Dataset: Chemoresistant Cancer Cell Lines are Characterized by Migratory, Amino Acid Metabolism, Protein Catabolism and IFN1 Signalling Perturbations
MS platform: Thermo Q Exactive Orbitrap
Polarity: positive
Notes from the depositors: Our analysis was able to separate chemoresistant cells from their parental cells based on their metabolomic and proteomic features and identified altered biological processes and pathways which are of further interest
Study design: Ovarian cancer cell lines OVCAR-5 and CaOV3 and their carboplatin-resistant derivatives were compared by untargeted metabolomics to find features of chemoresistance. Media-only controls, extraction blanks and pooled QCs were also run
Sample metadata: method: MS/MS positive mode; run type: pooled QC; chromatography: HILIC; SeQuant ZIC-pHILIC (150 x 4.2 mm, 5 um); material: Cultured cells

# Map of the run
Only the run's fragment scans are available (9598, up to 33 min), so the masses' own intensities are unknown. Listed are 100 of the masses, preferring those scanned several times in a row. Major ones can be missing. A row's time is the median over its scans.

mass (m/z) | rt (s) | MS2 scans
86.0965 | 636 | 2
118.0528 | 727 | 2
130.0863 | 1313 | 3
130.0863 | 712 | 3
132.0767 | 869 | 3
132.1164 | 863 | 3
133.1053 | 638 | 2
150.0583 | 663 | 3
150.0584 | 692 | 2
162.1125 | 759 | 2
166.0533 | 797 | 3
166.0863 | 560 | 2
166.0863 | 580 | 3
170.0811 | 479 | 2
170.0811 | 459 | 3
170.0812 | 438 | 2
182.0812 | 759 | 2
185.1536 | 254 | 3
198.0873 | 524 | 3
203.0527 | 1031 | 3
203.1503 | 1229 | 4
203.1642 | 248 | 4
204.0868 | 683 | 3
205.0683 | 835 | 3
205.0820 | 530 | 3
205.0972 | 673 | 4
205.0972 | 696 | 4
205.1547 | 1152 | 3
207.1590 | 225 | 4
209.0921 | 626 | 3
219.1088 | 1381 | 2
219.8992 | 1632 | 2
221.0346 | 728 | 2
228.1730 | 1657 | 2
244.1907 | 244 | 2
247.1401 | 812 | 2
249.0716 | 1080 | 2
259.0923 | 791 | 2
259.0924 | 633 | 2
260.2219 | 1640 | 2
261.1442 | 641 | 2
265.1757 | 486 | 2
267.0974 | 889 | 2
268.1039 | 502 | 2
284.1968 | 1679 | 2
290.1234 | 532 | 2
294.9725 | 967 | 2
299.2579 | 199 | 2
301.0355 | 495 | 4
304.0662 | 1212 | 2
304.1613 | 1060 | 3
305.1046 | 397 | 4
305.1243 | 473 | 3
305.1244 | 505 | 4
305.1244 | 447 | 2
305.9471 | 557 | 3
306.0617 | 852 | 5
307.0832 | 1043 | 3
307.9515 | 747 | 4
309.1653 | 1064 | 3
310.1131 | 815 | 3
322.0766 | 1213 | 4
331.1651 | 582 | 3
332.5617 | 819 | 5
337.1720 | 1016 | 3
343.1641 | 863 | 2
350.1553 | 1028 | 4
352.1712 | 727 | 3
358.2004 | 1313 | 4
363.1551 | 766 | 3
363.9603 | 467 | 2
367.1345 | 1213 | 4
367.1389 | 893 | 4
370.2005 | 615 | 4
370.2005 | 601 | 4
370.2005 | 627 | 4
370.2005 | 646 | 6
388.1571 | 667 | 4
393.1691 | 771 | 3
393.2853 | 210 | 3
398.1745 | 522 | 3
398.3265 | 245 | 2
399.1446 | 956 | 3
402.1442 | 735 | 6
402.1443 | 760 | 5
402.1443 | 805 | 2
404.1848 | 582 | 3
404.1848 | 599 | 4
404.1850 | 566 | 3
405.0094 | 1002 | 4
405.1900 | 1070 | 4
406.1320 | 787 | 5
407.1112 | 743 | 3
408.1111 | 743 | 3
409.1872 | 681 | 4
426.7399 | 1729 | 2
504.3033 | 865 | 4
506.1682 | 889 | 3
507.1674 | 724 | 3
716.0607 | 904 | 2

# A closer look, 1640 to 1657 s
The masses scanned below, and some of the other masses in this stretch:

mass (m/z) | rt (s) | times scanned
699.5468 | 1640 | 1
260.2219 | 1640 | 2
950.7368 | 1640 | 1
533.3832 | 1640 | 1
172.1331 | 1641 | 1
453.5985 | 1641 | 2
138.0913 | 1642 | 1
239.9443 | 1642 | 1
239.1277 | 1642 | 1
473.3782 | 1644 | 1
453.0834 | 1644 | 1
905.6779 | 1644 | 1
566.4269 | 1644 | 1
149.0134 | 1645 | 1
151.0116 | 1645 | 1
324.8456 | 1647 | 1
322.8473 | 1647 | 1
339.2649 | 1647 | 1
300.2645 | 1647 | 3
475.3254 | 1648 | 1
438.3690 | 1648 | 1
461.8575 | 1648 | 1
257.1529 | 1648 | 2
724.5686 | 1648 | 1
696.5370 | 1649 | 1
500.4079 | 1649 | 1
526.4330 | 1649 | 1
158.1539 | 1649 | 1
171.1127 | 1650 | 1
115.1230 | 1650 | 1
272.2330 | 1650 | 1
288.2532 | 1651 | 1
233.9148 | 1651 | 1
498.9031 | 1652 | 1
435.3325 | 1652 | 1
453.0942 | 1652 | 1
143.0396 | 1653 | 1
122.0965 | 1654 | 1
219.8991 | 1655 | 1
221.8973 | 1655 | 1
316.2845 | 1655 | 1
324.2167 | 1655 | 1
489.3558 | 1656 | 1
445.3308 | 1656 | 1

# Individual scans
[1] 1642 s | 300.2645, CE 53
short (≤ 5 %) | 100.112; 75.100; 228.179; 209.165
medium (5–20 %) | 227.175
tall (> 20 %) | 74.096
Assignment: Formula candidates: C16H34N3O2+ 0.81. Top candidate: [M+H]+ of C16H33N3O2. If C16H34N3O2+: assigned ions: 227.175 C12H23N2O2+, 100.112 C6H14N+, 74.096 C4H12N+.

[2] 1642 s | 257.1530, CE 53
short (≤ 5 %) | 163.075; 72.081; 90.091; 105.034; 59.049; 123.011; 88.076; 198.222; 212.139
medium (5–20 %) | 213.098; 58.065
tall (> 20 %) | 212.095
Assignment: Neutral losses: C2H7N to 212.095. Low-mass fragments fit 58.065 C3H8N+.

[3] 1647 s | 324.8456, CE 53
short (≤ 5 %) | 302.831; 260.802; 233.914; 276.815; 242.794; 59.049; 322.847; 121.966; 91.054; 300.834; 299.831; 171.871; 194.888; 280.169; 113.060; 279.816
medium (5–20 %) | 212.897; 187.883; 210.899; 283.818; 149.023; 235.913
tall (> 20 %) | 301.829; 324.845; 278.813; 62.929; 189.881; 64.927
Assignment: Likely inorganic or metal-containing ion. Estimated probability 0.80.

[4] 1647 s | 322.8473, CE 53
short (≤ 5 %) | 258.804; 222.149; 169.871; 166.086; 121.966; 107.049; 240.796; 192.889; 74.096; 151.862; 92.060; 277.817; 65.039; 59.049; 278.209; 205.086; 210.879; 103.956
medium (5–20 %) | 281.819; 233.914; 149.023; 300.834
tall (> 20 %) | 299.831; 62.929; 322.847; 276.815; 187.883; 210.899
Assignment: Likely inorganic or metal-containing ion. Estimated probability 0.80.

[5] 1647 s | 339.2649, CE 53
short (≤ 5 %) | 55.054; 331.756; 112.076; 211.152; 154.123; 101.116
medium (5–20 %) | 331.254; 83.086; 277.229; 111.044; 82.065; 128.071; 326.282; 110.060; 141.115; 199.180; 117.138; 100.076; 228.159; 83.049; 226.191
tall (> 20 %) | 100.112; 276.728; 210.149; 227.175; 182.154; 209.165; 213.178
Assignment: Low-mass fragments fit 128.071 C6H10NO2+, 117.138 C6H17N2+, 111.044 C6H7O2+, 110.060 C6H8NO+, 100.112 C6H14N+, 100.076 C5H10NO+, 83.086 C6H11+, 83.049 C5H7O+, 82.065 C5H8N+.

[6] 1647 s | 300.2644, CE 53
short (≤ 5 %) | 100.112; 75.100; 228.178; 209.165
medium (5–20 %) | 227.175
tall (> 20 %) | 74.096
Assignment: Formula candidates: C16H34N3O2+ 0.81. Top candidate: [M+H]+ of C16H33N3O2. If C16H34N3O2+: assigned product ions: 227.175 C12H23N2O2+, 100.112 C6H14N+, 74.096 C4H12N+.

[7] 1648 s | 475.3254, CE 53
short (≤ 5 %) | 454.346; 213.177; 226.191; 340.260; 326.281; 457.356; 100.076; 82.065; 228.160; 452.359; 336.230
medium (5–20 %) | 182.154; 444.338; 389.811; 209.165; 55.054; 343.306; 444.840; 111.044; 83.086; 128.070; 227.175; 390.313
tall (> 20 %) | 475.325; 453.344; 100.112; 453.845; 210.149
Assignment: Low-mass fragments fit 128.070 C6H10NO2+, 111.044 C6H7O2+, 100.112 C6H14N+, 100.076 C5H10NO+, 83.086 C6H11+, 82.065 C5H8N+, 55.054 C4H7+. The spectrum may be mixed.

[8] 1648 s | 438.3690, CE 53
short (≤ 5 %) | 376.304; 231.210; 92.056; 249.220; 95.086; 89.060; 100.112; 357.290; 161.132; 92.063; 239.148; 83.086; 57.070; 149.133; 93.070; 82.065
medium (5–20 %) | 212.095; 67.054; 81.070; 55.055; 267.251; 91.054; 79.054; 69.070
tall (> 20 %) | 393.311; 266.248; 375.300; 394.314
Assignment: Neutral losses: C2H7N to 393.311. Formula candidates: C25H48N3O3+ 0.57. Top candidate: [M+H]+ of C25H47N3O3. If C25H48N3O3+: fragment formulas: 393.311 C23H41N2O3+, 375.300 C23H39N2O2+, 266.248 C17H32NO+, 231.210 C17H27+, 91.054 C7H7+, 81.070 C6H9+, 79.054 C6H7+, 69.070 C5H9+, 67.054 C5H7+, 55.055 C4H7+.

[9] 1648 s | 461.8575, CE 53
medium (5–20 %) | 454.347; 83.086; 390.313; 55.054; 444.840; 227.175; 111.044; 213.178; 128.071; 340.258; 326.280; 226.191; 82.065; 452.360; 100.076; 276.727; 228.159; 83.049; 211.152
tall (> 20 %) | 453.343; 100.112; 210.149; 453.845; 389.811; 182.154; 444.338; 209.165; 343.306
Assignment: Low-mass fragments fit 128.071 C6H10NO2+, 111.044 C6H7O2+, 100.112 C6H14N+, 100.076 C5H10NO+, 83.086 C6H11+, 83.049 C5H7O+, 82.065 C5H8N+, 55.054 C4H7+. The spectrum may be mixed.

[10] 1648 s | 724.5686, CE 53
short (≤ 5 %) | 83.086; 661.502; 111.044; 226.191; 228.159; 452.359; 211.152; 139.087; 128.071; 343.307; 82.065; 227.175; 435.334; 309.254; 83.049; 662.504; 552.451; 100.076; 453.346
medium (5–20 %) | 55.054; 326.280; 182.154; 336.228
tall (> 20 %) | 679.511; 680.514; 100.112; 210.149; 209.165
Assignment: Neutral losses: C2H7N to 679.511. Low-mass fragments fit 100.112 C6H14N+, 55.054 C4H7+.

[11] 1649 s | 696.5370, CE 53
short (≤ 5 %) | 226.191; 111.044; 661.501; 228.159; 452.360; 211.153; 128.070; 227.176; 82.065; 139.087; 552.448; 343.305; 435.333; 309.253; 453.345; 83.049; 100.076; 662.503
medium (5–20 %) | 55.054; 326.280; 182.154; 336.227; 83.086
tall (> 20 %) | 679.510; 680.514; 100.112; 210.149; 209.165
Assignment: [M+NH4]+ of C36H66N6O6; a weak lead is O=C1CCCCC(=O)NCCCCCCNC(=O)CCCCC(=O)NCCCCCCNC(=O)CCCCC(=O)NCCCCCCN1 or something close to it. Estimated probability 0.51.
Candidates for C36H66N6O6 [M+NH4]+, with the chance of each:
O=C1CCCCC(=O)NCCCCCCNC(=O)CCCCC(=O)NCCCCCCNC(=O)CCCCC(=O)NCCCCCCN1 (36%)
not listed (64%)
Assigned peaks:
55.054 C4H7+
83.086 C6H11+
100.112 C6H14N+
111.044 C6H7O2+
182.154 C11H20NO+
209.165 C12H21N2O+
210.149 C12H20NO2+
226.191 C12H24N3O+
228.159 C12H22NO3+
326.280 C18H36N3O2+
661.501 C36H65N6O5+ loss of H2O + NH3
679.510 C36H67N6O6+ loss of NH3

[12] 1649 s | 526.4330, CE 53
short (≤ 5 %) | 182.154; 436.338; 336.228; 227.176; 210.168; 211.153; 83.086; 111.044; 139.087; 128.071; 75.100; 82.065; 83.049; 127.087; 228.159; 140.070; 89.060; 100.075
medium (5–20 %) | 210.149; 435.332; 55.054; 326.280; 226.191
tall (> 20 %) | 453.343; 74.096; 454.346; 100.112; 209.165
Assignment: Low-mass fragments fit 100.112 C6H14N+, 74.096 C4H12N+, 55.054 C4H7+.

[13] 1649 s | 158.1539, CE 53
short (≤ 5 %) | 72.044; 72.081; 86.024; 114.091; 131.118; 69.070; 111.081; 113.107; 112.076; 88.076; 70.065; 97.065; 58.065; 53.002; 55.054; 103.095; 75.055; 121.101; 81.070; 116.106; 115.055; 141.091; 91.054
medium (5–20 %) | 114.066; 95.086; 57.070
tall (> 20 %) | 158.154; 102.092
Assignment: Composition C9H20NO+; not identified further. Estimated probability 0.96.
Assigned peaks:
55.054 C4H7+
57.070 C4H9+
58.065 C3H8N+
69.070 C5H9+ loss of C4H11NO
70.065 C4H8N+ loss of C5H12O
72.044 C3H6NO+ loss of C6H14
72.081 C4H10N+ loss of C5H10O
81.070 C6H9+
88.076 C4H10NO+ loss of C5H10
95.086 C7H11+
102.092 C5H12NO+ loss of C4H8
114.091 C6H12NO+ loss of C3H8
158.154 C9H20NO+ precursor

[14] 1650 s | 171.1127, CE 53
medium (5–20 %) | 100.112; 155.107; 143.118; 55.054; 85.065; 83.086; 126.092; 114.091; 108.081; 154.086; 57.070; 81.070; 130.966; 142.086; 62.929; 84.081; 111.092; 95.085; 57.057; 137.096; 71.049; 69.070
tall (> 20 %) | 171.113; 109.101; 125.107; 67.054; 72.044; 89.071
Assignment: Composition C8H15N2O2+; not identified further. Estimated probability 0.96.
Assigned peaks:
55.054 C4H7+
57.070 C4H9+
67.054 C5H7+
69.070 C5H9+
71.049 C4H7O+
72.044 C3H6NO+ loss of C5H9NO
81.070 C6H9+ loss of C2H6N2O2
83.086 C6H11+ loss of C2H4N2O2
84.081 C5H10N+ loss of C3H5NO2
85.065 C5H9O+ loss of C3H6N2O
89.071 C3H9N2O+ loss of C5H6O
95.085 C7H11+ loss of CH4N2O2
100.112 C6H14N+ loss of C2HNO2
108.081 C7H10N+ loss of CH5NO2
111.092 C6H11N2+ loss of C2H4O2
114.091 C6H12NO+ loss of C2H3NO
125.107 C7H13N2+ loss of CH2O2
126.092 C7H12NO+ loss of CH3NO
142.086 C7H12NO2+ loss of CH3N
143.118 C7H15N2O+ loss of CO
154.086 C8H12NO2+ loss of NH3
171.113 C8H15N2O2+ precursor

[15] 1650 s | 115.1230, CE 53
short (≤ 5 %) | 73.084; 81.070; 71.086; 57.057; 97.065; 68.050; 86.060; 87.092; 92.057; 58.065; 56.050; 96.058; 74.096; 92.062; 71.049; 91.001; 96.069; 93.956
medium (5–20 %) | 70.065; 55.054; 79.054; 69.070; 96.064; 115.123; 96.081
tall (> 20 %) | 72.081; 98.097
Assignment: Ion C6H15N2+, likely [M+H]+ of C6H14N2; structure open. Estimated probability 0.76.
Assigned peaks:
55.054 C4H7+ loss of C2H8N2
69.070 C5H9+ loss of CH6N2
70.065 C4H8N+ loss of C2H7N
72.081 C4H10N+ loss of C2H5N
98.097 C6H12N+ loss of NH3
115.123 C6H15N2+ precursor

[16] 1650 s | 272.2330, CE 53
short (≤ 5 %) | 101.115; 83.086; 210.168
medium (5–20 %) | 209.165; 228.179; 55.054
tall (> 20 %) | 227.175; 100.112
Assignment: Neutral losses: C2H7N to 227.175. Formula candidates: C14H30N3O2+ 0.88. Top candidate: [M+H]+ of C14H29N3O2. If C14H30N3O2+: fragments: 227.175 C12H23N2O2+, 209.165 C12H21N2O+, 100.112 C6H14N+, 55.054 C4H7+.

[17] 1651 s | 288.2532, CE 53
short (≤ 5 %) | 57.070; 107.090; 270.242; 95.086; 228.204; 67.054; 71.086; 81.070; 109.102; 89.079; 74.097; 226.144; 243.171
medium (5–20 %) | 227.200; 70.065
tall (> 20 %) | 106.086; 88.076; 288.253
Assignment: Level 2: Lauryl diethanolamide | C16H33NO3 | [M+H]+ | C(CCCCCCCC)CCC(=O)N(CCO)CCO Branching and double-bond position are not determined by this spectrum.
Assigned peaks:
57.070 C4H9+
67.054 C5H7+
70.065 C4H8N+
71.086 C5H11+
81.070 C6H9+
88.076 C4H10NO+
95.086 C7H11+
106.086 C4H12NO2+
109.102 C8H13+
227.200 C14H27O2+ loss of C2H7NO
288.253 C16H34NO3+ precursor

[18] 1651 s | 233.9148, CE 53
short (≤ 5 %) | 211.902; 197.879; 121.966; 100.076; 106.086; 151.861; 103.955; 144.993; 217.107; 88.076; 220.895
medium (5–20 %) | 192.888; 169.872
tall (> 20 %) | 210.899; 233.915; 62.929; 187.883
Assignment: Likely inorganic or metal-containing ion. Estimated probability 0.80.

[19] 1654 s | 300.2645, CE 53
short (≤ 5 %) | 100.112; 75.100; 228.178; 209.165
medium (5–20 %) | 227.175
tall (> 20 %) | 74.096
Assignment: Formula candidates: C16H34N3O2+ 0.82. Top candidate: [M+H]+ of C16H33N3O2. If C16H34N3O2+: assigned ions: 227.175 C12H23N2O2+, 74.096 C4H12N+.

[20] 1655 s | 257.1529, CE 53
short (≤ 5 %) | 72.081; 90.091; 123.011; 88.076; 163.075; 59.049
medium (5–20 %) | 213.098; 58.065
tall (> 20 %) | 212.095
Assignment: Neutral losses: C2H7N to 212.095. Low-mass fragments fit 58.065 C3H8N+.

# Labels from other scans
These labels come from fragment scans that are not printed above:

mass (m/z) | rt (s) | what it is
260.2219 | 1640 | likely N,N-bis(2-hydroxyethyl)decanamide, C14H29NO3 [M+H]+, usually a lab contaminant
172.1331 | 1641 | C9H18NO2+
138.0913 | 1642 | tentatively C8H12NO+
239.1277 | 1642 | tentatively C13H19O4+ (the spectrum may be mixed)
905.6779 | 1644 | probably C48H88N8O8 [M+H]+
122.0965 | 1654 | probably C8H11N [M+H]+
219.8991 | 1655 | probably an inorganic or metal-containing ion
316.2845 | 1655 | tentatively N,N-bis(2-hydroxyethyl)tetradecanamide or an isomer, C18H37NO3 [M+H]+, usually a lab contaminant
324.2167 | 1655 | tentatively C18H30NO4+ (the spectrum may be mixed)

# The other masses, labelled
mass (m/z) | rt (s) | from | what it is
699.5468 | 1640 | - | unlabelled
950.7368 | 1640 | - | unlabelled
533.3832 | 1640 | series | probably a PEG-type polymer or detergent, in a series with steps of C2H4O
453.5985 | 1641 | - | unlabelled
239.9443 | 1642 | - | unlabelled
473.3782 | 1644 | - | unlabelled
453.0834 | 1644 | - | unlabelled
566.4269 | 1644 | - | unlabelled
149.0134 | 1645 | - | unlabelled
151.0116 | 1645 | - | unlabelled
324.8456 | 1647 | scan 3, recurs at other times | probably an inorganic or metal-containing ion (perhaps background, or a peak's tail)
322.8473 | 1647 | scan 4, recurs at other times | probably an inorganic or metal-containing ion (perhaps background, or a peak's tail)
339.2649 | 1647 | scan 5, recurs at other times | unlabelled (perhaps background, or a peak's tail)
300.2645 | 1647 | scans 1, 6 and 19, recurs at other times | unlabelled (perhaps background, or a peak's tail)
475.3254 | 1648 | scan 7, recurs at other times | unlabelled (perhaps background, or a peak's tail)
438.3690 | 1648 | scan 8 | unlabelled
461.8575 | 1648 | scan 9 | unlabelled
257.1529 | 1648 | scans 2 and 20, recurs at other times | unlabelled (perhaps background, or a peak's tail)
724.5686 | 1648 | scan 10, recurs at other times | unlabelled (perhaps background, or a peak's tail)
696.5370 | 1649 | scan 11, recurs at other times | tentatively O=C1CCCCC(=O)NCCCCCCNC(=O)CCCCC(=O)NCCCCCCNC(=O)CCCCC(=O)NCCCCCCN1 or an isomer, C36H66N6O6 [M+NH4]+, usually a lab contaminant (perhaps background, or a peak's tail)
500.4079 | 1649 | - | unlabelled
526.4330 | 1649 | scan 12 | unlabelled
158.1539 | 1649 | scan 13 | C9H20NO+
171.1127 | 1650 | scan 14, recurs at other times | C8H15N2O2+ (perhaps background, or a peak's tail)
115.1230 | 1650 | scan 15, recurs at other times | probably C6H14N2 [M+H]+ (perhaps background, or a peak's tail)
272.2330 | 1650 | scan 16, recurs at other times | unlabelled (perhaps background, or a peak's tail)
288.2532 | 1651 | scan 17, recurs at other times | putatively Lauryl diethanolamide or an isomer, C16H33NO3 [M+H]+, usually a lab contaminant (perhaps background, or a peak's tail)
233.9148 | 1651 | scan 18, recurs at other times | probably an inorganic or metal-containing ion (perhaps background, or a peak's tail)
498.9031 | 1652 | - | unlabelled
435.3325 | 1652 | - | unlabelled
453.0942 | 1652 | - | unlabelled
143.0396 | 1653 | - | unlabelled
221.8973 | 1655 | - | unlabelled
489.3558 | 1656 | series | probably a PEG-type polymer or detergent, in a series with steps of C2H4O
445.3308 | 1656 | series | probably a PEG-type polymer or detergent, in a series with steps of C2H4O